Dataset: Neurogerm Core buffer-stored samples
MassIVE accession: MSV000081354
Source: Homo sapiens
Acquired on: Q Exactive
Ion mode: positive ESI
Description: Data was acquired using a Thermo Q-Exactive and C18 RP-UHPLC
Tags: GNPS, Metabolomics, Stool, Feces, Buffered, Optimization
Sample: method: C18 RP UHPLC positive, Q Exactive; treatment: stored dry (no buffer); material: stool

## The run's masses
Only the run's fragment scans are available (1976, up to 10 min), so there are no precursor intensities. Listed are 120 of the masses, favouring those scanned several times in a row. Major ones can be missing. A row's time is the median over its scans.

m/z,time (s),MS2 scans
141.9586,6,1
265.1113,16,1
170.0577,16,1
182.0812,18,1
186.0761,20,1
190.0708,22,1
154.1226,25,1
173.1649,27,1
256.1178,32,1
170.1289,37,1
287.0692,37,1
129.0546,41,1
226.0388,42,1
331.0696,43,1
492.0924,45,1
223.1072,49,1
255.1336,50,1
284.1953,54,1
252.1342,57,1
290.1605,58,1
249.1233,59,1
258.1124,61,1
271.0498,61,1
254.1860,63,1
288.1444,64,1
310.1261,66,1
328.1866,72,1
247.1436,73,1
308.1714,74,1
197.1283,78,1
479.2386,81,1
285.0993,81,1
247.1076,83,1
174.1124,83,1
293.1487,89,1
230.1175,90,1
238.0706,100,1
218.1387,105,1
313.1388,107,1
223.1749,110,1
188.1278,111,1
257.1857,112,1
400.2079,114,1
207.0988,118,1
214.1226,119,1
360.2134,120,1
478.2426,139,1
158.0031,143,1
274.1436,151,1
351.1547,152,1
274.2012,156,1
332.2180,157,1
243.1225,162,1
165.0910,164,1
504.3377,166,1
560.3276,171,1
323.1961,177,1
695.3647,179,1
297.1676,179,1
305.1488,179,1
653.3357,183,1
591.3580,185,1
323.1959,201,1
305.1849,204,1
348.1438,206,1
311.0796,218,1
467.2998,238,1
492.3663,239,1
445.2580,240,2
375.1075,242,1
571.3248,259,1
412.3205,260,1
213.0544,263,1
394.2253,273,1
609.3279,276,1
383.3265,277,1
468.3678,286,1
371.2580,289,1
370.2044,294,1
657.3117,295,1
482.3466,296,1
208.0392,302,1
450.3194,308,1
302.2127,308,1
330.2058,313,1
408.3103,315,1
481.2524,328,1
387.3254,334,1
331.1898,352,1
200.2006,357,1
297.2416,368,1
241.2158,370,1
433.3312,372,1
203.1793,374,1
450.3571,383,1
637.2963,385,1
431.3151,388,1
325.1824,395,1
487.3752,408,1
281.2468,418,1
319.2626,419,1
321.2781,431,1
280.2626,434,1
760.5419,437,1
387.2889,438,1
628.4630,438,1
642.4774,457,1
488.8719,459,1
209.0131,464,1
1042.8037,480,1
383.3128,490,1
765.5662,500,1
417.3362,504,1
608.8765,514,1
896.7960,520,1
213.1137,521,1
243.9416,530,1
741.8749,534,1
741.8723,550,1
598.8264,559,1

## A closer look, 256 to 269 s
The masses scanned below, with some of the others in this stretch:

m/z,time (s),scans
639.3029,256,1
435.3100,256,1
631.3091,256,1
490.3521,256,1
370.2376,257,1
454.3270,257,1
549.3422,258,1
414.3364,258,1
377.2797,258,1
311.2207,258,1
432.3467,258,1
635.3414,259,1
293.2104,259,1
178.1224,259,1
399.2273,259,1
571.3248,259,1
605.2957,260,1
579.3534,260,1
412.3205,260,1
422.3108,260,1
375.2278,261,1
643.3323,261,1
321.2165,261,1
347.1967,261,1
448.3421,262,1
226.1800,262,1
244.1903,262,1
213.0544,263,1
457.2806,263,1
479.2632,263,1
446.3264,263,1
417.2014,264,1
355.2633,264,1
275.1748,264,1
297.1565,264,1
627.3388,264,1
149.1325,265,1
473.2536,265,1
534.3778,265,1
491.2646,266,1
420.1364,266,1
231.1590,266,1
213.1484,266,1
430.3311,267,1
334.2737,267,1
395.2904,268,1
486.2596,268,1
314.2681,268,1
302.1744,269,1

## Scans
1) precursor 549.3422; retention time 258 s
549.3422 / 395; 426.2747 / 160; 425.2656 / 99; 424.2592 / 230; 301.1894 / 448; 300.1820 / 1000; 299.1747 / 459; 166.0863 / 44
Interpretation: C32H45N4O4+; most likely C32H44N4O4 as [M+H]+. No structure assigned. This scan alone may not settle the call. Confidence 0.88.
Peaks:
166.0863: C9H12NO2+
299.1747: C18H23N2O2+
300.1820: C18H24N2O2+•
424.2592: C25H34N3O3+
426.2747: C25H36N3O3+
549.3422: precursor

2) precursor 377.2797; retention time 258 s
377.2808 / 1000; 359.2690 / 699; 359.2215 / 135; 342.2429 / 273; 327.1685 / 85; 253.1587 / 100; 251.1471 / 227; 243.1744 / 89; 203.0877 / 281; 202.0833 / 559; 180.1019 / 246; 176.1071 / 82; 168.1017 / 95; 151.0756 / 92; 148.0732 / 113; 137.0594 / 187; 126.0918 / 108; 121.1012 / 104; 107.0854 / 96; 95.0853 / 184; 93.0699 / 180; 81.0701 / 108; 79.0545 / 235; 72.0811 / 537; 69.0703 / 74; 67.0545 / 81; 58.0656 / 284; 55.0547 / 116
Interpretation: C22H37N2O3+; most likely C22H36N2O3 as [M+H]+. No structure assigned. Confidence 0.75.
Peaks:
55.0547: C4H7+
58.0656: C3H8N+
67.0545: C5H7+
69.0703: C5H9+
72.0811: C4H10N+
79.0545: C6H7+
81.0701: C6H9+
93.0699: C7H9+
95.0853: C7H11+
107.0854: C8H11+
121.1012: C9H13+
126.0918: C7H12NO+
137.0594: C8H9O2+
151.0756: C9H11O2+
168.1017: C9H14NO2+
176.1071: C11H14NO+
180.1019: C10H14NO2+
243.1744: C17H23O+
342.2429: C22H32NO2+ loss of H2O + NH3
359.2690: C22H35N2O2+ loss of H2O
377.2808: precursor

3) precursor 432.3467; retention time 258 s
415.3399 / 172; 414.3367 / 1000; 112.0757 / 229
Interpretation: Tentatively CC1CNC2C(C)C3C(CC4C5CCC6CC(O)CCC6(C)C5CCC43C)OC2(O)C1 or a related isomer (C27H45NO3, [M+H]+). Confidence 0.51. Likely class: Steroids and steroid derivatives.
Candidates for C27H45NO3 [M+H]+, with the chance of each:
0.35 CC1CNC2C(C)C3C(CC4C5CCC6CC(O)CCC6(C)C5CCC43C)OC2(O)C1
0.06 CC1CNC2(CC1O)OC1CC3C4CCC5CC(O)CCC5(C)C4CCC3(C)C1C2C
0.03 Peimine, CC1CCC2N(C1)CC1C3CC4C(CC(O)C5CC(O)CCC54C)C3CCC1C2(C)O
0.56 something else
Peaks:
112.0757: C6H10NO+
414.3367: C27H44NO2+ loss of H2O

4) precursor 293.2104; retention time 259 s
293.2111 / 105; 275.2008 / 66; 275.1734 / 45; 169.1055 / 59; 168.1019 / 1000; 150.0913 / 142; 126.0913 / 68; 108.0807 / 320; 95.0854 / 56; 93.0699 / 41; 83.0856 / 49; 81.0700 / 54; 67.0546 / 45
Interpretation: Composition C18H29O3+; not identified further. Some main peaks are unassigned, so the spectrum may be mixed.

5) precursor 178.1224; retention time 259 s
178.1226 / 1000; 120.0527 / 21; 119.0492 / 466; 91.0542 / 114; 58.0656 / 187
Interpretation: Composition C11H16NO+; not identified further. Confidence 1.00. Likely class: Benzene and substituted derivatives.
Candidates for C11H16NO [M]+, with the chance of each:
0.34 (3-formylphenyl)methyl-trimethylazanium, C[N+](C)(C)Cc1cccc(C=O)c1
0.27 (2-formylphenyl)methyl-trimethylazanium, C[N+](C)(C)Cc1ccccc1C=O
0.16 trimethyl(phenacyl)azanium, C[N+](C)(C)CC(=O)c1ccccc1
0.04 (4-formylphenyl)methyl-trimethylazanium, C[N+](C)(C)Cc1ccc(C=O)cc1
0.19 something else
Peaks:
58.0656: C3H8N+
91.0542: C7H7+ loss of C4H9NO
119.0492: C8H7O+ loss of C3H9N
178.1226: precursor

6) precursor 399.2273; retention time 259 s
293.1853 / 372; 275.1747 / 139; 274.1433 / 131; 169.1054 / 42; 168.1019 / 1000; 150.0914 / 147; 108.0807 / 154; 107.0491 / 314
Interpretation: C23H31N2O4+; most likely C23H30N2O4 as [M+H]+. No structure assigned. Confidence 0.85.
Peaks:
107.0491: C7H7O+
108.0807: C7H10N+
150.0914: C9H12NO+
168.1019: C9H14NO2+
274.1433: C16H20NO3+
275.1747: C16H23N2O2+
293.1853: C16H25N2O3+

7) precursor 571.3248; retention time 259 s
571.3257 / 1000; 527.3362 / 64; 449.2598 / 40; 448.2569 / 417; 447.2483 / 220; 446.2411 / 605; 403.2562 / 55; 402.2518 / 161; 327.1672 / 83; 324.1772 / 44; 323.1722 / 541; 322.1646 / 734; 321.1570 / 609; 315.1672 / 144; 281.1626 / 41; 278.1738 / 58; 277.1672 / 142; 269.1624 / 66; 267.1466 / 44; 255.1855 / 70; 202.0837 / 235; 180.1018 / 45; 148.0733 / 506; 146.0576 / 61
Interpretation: Elutes with scan 1, and together they fit one molecule, C32H44N4O4, as [M+H]+ there and [M+Na]+ here. So this ion is probably C32H44N4NaO4+.
Peaks:
146.0576: C7H9NNaO+
148.0733: C7H11NNaO+
180.1018: C10H14NO2+
202.0837: C10H13NNaO2+
255.1855: C17H23N2+
267.1466: C15H20N2NaO+
269.1624: C15H22N2NaO+
281.1626: C16H22N2NaO+
315.1672: C16H24N2NaO3+
327.1672: C17H24N2NaO3+
402.2518: C24H33N3NaO+
446.2411: C25H33N3NaO3+
448.2569: C25H35N3NaO3+
527.3362: C31H44N4NaO2+ loss of CO2
571.3257: precursor

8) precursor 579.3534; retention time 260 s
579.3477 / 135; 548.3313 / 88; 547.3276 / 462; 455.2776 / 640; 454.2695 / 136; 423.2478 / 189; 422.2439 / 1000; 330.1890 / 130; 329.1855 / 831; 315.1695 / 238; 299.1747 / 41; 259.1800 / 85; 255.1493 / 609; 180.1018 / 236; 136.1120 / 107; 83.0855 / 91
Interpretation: C33H47N4O5+; most likely C33H46N4O5 as [M+H]+. No structure assigned. Confidence 0.72.
Peaks:
83.0855: C6H11+
136.1120: C9H14N+
180.1018: C10H14NO2+
255.1493: C16H19N2O+
259.1800: C16H23N2O+
299.1747: C18H23N2O2+
315.1695: C18H23N2O3+
329.1855: C19H25N2O3+
422.2439: C25H32N3O3+
454.2695: C26H36N3O4+
547.3276: C32H43N4O4+ loss of CH4O
579.3477: precursor

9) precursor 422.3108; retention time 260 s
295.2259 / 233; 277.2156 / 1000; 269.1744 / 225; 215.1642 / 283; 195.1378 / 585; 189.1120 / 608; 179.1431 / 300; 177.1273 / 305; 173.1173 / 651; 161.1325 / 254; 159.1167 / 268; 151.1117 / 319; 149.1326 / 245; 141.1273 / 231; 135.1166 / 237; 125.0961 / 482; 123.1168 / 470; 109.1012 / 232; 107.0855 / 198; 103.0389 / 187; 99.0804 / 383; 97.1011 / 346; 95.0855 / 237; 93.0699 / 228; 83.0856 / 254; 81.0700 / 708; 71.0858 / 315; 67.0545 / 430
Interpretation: Probably MG 18:1;O3, C21H40O7, as [M+NH4]+. Confidence 0.84.
Peaks:
67.0545: C5H7+
71.0858: C5H11+
81.0700: C6H9+
83.0856: C6H11+
93.0699: C7H9+
95.0855: C7H11+
97.1011: C7H13+
99.0804: C6H11O+
103.0389: C4H7O3+
107.0855: C8H11+
109.1012: C8H13+
123.1168: C9H15+
125.0961: C8H13O+
135.1166: C10H15+
141.1273: C9H17O+
149.1326: C11H17+
151.1117: C10H15O+
159.1167: C12H15+
161.1325: C12H17+
173.1173: C9H17O3+
177.1273: C12H17O+
179.1431: C12H19O+
189.1120: C9H17O4+
195.1378: C12H19O2+
215.1642: C12H23O3+
277.2156: C18H29O2+
295.2259: C18H31O3+

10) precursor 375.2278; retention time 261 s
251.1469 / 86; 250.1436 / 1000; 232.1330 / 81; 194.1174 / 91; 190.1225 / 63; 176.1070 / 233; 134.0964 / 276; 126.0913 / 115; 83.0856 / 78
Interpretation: Candidate ion formulas, none certain: C21H31N2O4+, score 0.83. Top candidate: [M+H]+ of C21H30N2O4. Under C21H31N2O4+: fragment formulas: 250.1436 C14H20NO3+, 232.1330 C14H18NO2+, 194.1174 C11H16NO2+, 190.1225 C12H16NO+, 176.1070 C11H14NO+, 134.0964 C9H12N+, 126.0913 C7H12NO+, 83.0856 C6H11+.

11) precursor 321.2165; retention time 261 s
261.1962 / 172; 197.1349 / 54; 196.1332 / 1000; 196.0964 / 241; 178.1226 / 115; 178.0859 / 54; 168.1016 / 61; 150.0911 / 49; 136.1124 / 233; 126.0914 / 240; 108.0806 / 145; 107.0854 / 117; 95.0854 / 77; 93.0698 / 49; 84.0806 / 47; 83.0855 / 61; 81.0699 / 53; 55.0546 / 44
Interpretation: Ion formula probably C18H29N2O3+. This scan alone may not settle the call. Confidence 0.79.
Peaks:
55.0546: C4H7+
81.0699: C6H9+
83.0855: C6H11+
84.0806: C5H10N+
93.0698: C7H9+
95.0854: C7H11+
107.0854: C8H11+
108.0806: C7H10N+
126.0914: C7H12NO+
136.1124: C9H14N+
150.0911: C9H12NO+
168.1016: C9H14NO2+
178.0859: C10H12NO2+
178.1226: C11H16NO+
196.0964: C10H14NO3+
196.1332: C11H18NO2+
261.1962: C16H25N2O+ loss of C2H4O2

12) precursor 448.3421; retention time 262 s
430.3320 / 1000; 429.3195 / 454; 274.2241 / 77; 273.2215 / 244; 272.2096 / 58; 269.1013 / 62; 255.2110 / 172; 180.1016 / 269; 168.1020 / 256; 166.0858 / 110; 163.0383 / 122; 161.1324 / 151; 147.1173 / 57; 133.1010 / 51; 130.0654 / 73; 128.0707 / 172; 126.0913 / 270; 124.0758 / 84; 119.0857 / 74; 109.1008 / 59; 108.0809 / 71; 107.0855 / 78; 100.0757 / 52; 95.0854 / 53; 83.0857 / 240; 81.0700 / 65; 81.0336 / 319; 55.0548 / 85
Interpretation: Composition C27H46NO4+; not identified further. Confidence 0.93. Likely class: Steroids and steroid derivatives.
Peaks:
55.0548: C4H7+
81.0336: C5H5O+
81.0700: C6H9+
83.0857: C6H11+
95.0854: C7H11+
100.0757: C5H10NO+
107.0855: C8H11+
108.0809: C7H10N+
109.1008: C8H13+
119.0857: C9H11+
124.0758: C7H10NO+
126.0913: C7H12NO+
128.0707: C6H10NO2+
130.0654: C9H8N+
133.1010: C10H13+
147.1173: C11H15+
161.1324: C12H17+
163.0383: C9H7O3+
166.0858: C9H12NO2+
168.1020: C9H14NO2+
180.1016: C10H14NO2+
255.2110: C19H27+
273.2215: C19H29O+
430.3320: C27H44NO3+ loss of H2O

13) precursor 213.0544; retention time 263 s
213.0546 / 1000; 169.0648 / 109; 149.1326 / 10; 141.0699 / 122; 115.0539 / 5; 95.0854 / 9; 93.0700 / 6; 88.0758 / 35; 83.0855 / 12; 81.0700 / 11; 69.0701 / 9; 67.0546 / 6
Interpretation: Likely urolithin B, O=c1oc2cc(O)ccc2c2ccccc12 (C13H8O3, [M+H]+). Confidence 0.79. Likely class: Coumarins and derivatives.
Candidates for C13H8O3 [M+H]+, with the chance of each:
0.79 urolithin B, O=c1oc2cc(O)ccc2c2ccccc12
0.04 benzo[d][1,3]benzodioxepin-6-one, O=C1Oc2ccccc2-c2ccccc2O1
0.03 O=C1Oc2ccc(cc2)-c2cccc(c2)O1
0.14 something else
Peaks:
115.0539: C9H7+ loss of C4H2O3
141.0699: C11H9+ loss of C2O3
169.0648: C12H9O+ loss of CO2
213.0546: precursor

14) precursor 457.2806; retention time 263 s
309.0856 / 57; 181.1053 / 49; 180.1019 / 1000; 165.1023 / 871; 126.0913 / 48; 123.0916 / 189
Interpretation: Ion formula probably C25H37N4O4+. Confidence 0.51.
Peaks:
123.0916: C7H11N2+
126.0913: C7H12NO+
165.1023: C9H13N2O+
180.1019: C10H14NO2+

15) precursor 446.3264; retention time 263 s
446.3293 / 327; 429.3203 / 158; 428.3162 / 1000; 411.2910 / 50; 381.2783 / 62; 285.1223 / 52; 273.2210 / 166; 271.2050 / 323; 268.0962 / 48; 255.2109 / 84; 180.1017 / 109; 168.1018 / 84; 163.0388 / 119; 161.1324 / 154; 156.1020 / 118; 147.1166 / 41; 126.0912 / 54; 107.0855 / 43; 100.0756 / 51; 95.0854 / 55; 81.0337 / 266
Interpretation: Composition C27H44NO4+; not identified further. Confidence 1.00. Likely class: Steroids and steroid derivatives.
Peaks:
81.0337: C5H5O+
95.0854: C7H11+
100.0756: C5H10NO+
107.0855: C8H11+
126.0912: C7H12NO+
147.1166: C11H15+
156.1020: C8H14NO2+
161.1324: C12H17+
163.0388: C9H7O3+
168.1018: C9H14NO2+
180.1017: C10H14NO2+
255.2109: C19H27+
271.2050: C19H27O+
273.2210: C19H29O+
381.2783: C26H37O2+
411.2910: C27H39O3+ loss of H2O + NH3
428.3162: C27H42NO3+ loss of H2O
446.3293: precursor

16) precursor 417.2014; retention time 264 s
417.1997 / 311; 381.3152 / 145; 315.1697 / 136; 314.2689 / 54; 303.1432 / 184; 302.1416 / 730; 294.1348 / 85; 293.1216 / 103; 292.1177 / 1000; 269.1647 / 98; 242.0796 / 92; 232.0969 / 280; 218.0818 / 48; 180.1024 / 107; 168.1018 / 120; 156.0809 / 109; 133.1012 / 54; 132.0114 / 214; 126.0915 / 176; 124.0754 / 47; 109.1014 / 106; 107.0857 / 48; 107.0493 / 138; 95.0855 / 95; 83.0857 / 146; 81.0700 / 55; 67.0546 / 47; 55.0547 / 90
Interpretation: Candidate ion formulas, none certain: C22H29N2O6+, score 0.41. Small ions: 156.0809 C11H10N+, 133.1012 C10H13+, 126.0915 C7H12NO+, 109.1014 C8H13+, 107.0493 C7H7O+, 95.0855 C7H11+, 83.0857 C6H11+, 81.0700 C6H9+, 55.0547 C4H7+.

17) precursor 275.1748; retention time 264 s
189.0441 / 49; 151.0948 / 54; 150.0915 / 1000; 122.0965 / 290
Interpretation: Ion formula probably C16H23N2O2+. This ion alone may not settle the call. Confidence 0.60.
Peaks:
122.0965: C8H12N+
150.0915: C9H12NO+

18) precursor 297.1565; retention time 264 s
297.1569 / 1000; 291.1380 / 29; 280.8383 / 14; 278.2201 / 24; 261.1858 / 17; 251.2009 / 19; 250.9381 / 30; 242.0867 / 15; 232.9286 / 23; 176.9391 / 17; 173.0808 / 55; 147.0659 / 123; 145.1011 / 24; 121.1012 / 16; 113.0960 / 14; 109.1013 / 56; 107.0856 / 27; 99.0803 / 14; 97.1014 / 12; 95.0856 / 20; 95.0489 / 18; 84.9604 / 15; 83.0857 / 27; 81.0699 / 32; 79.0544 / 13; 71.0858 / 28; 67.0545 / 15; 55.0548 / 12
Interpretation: Small ions: 145.1011 C11H13+, 121.1012 C9H13+, 109.1013 C8H13+, 107.0856 C8H11+, 97.1014 C7H13+, 95.0856 C7H11+, 83.0857 C6H11+, 81.0699 C6H9+, 79.0544 C6H7+, 71.0858 C5H11+, 67.0545 C5H7+, 55.0548 C4H7+.

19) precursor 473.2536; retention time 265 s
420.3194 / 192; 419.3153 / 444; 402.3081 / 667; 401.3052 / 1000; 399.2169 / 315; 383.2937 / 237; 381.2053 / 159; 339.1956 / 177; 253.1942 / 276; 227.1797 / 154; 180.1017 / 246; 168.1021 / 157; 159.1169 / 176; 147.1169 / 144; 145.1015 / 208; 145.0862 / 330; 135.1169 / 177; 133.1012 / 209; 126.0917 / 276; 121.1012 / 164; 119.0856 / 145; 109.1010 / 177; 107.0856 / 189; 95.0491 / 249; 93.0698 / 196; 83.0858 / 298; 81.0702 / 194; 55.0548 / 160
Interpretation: Small ions: 159.1169 C12H15+, 147.1169 C11H15+, 145.1015 C11H13+, 145.0862 C7H13O3+, 135.1169 C10H15+, 133.1012 C10H13+, 126.0917 C7H12NO+, 121.1012 C9H13+, 119.0856 C9H11+, 109.1010 C8H13+, 107.0856 C8H11+, 95.0491 C6H7O+, 93.0698 C7H9+, 83.0858 C6H11+, 81.0702 C6H9+, 55.0548 C4H7+.

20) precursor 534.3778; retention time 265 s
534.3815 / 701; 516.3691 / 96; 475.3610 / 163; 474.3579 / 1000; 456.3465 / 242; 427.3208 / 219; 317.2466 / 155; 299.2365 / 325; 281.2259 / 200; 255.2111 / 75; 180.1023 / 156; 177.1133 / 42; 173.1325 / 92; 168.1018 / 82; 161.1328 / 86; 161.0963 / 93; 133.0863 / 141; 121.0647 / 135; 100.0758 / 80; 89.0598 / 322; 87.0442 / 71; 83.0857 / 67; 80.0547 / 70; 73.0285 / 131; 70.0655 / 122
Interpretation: Ion formula probably C31H52NO6+. This scan alone may not settle the call. Confidence 0.82.
Peaks:
70.0655: C4H8N+
73.0285: C3H5O2+
83.0857: C6H11+
87.0442: C4H7O2+
100.0758: C5H10NO+
121.0647: C8H9O+
161.0963: C11H13O+
161.1328: C12H17+
168.1018: C9H14NO2+
173.1325: C13H17+
180.1023: C10H14NO2+
255.2111: C19H27+
281.2259: C21H29+
299.2365: C21H31O+
317.2466: C21H33O2+
427.3208: C28H43O3+
456.3465: C29H46NO3+ loss of C2H6O3
474.3579: C29H48NO4+ loss of C2H4O2
516.3691: C31H50NO5+ loss of H2O
534.3815: precursor

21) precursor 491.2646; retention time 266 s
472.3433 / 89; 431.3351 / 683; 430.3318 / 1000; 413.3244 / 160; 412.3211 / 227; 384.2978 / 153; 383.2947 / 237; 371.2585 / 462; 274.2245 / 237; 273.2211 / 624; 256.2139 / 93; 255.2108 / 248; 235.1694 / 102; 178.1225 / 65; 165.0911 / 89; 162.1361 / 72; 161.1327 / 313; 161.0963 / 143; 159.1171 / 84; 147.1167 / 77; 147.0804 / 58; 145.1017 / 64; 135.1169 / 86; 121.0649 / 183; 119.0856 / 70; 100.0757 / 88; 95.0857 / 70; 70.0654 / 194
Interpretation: Small ions: 161.1327 C12H17+, 159.1171 C12H15+, 147.1167 C11H15+, 145.1017 C11H13+, 135.1169 C10H15+, 121.0649 C8H9O+, 119.0856 C9H11+, 100.0757 C5H10NO+, 95.0857 C7H11+, 70.0654 C4H8N+. Commonly read as 70.0654 (proline immonium), though other structures fit.

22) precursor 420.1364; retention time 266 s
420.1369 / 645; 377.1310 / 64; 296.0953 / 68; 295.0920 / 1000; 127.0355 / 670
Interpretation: Likely Dolutegravir, CC1CCOC2Cn3cc(C(=O)NCc4ccc(F)cc4F)c(=O)c(O)c3C(=O)N12 (C20H19F2N3O5, [M+H]+). Confidence 0.86. Likely class: Pyridines and derivatives.
Candidates for C20H19F2N3O5 [M+H]+, with the chance of each:
0.86 Dolutegravir, CC1CCOC2Cn3cc(C(=O)NCc4ccc(F)cc4F)c(=O)c(O)c3C(=O)N12
0.05 COc1c2n(cc(C(=O)NCc3ccc(F)cc3F)c1=O)CC1OCC(C)N1C2=O
0.09 something else
Peaks:
295.0920: C19H13F2O+
377.1310: C19H19F2N2O4+ loss of HNCO
420.1369: precursor

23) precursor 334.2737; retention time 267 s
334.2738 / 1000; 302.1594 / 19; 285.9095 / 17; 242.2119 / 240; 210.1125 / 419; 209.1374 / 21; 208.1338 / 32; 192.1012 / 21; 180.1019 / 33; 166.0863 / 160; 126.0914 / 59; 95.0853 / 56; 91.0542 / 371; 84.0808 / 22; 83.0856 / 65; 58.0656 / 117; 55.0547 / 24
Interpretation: C21H36NO2+; most likely C21H36NO2 as [M]+. No structure assigned. Confidence 0.91. Likely class: Benzene and substituted derivatives.
Candidates for C21H36NO2 [M]+, with the chance of each:
0.18 C[N+](C)(CCCCCCCCCCCC(=O)O)Cc1ccccc1 (in silico)
0.82 something else
Peaks:
55.0547: C4H7+
58.0656: C3H8N+
83.0856: C6H11+
84.0808: C5H10N+
91.0542: C7H7+
95.0853: C7H11+
126.0914: C7H12NO+
166.0863: C9H12NO2+
180.1019: C10H14NO2+
192.1012: C11H14NO2+
208.1338: C12H18NO2+
242.2119: C14H28NO2+ loss of C7H8
334.2738: precursor

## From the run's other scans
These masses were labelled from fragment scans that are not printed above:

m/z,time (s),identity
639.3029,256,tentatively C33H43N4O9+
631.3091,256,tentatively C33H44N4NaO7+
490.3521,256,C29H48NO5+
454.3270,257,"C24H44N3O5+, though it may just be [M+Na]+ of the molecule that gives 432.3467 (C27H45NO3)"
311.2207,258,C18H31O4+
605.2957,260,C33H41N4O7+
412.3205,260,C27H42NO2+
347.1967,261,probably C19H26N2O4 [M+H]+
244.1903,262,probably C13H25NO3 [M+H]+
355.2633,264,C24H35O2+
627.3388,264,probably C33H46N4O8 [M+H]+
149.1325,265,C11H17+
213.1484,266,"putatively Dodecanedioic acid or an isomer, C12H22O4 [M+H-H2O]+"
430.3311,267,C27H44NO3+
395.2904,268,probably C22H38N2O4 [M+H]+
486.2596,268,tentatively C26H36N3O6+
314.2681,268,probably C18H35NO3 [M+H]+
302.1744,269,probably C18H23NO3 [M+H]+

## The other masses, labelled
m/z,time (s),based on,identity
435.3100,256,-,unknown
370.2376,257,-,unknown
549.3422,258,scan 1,probably C32H44N4O4 [M+H]+
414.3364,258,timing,probably [M+H-H2O]+ of the molecule that gives 432.3467 (C27H45NO3)
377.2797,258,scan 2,probably C22H36N2O3 [M+H]+
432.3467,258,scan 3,"tentatively CC1CNC2C(C)C3C(CC4C5CCC6CC(O)CCC6(C)C5CCC43C)OC2(O)C1 or an isomer, C27H45NO3 [M+H]+"
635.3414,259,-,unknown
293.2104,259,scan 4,probably C18H29O3+ (the spectrum may be mixed)
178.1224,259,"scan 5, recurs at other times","C11H16NO+ (perhaps background, or a peak's tail)"
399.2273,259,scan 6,probably C23H30N2O4 [M+H]+
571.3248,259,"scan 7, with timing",probably [M+Na]+ of the molecule that gives 549.3422 (C32H44N4O4)
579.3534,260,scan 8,probably C33H46N4O5 [M+H]+
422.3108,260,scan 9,"likely MG 18:1;O3, C21H40O7 [M+NH4]+"
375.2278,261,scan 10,unknown
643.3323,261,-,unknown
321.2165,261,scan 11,tentatively C18H29N2O3+
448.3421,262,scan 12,C27H46NO4+
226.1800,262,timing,probably [M+H-H2O]+ of the molecule that gives 244.1903 (C13H25NO3)
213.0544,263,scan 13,"likely urolithin B, C13H8O3 [M+H]+"
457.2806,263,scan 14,tentatively C25H37N4O4+
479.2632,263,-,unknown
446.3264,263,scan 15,C27H44NO4+
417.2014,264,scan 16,unknown
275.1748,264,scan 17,tentatively C16H23N2O2+
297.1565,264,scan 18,unknown
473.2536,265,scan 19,unknown
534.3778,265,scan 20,tentatively C31H52NO6+
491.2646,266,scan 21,unknown
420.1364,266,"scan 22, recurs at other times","likely Dolutegravir, C20H19F2N3O5 [M+H]+ (perhaps background, or a peak's tail)"
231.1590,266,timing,probably [M+H]+ of the molecule that gives 213.1484 (putatively Dodecanedioic acid or an isomer)
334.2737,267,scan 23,probably C21H36NO2 [M]+

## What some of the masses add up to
- At 258 s, 2 masses probably come from one molecule, C32H44N4O4: 549.3422 [M+H]+ and 571.3248 [M+Na]+.
- At 258 s, 2 masses probably come from one molecule, tentatively CC1CNC2C(C)C3C(CC4C5CCC6CC(O)CCC6(C)C5CCC43C)OC2(O)C1 or an isomer (C27H45NO3): 432.3467 [M+H]+ and 414.3364 [M+H-H2O]+.
- At 262 s, 2 masses probably come from one molecule, C13H25NO3: 244.1903 [M+H]+ and 226.1800 [M+H-H2O]+.
- At 266 s, 2 masses probably come from one molecule, putatively Dodecanedioic acid or an isomer (C12H22O4): 213.1484 [M+H-H2O]+ and 231.1590 [M+H]+.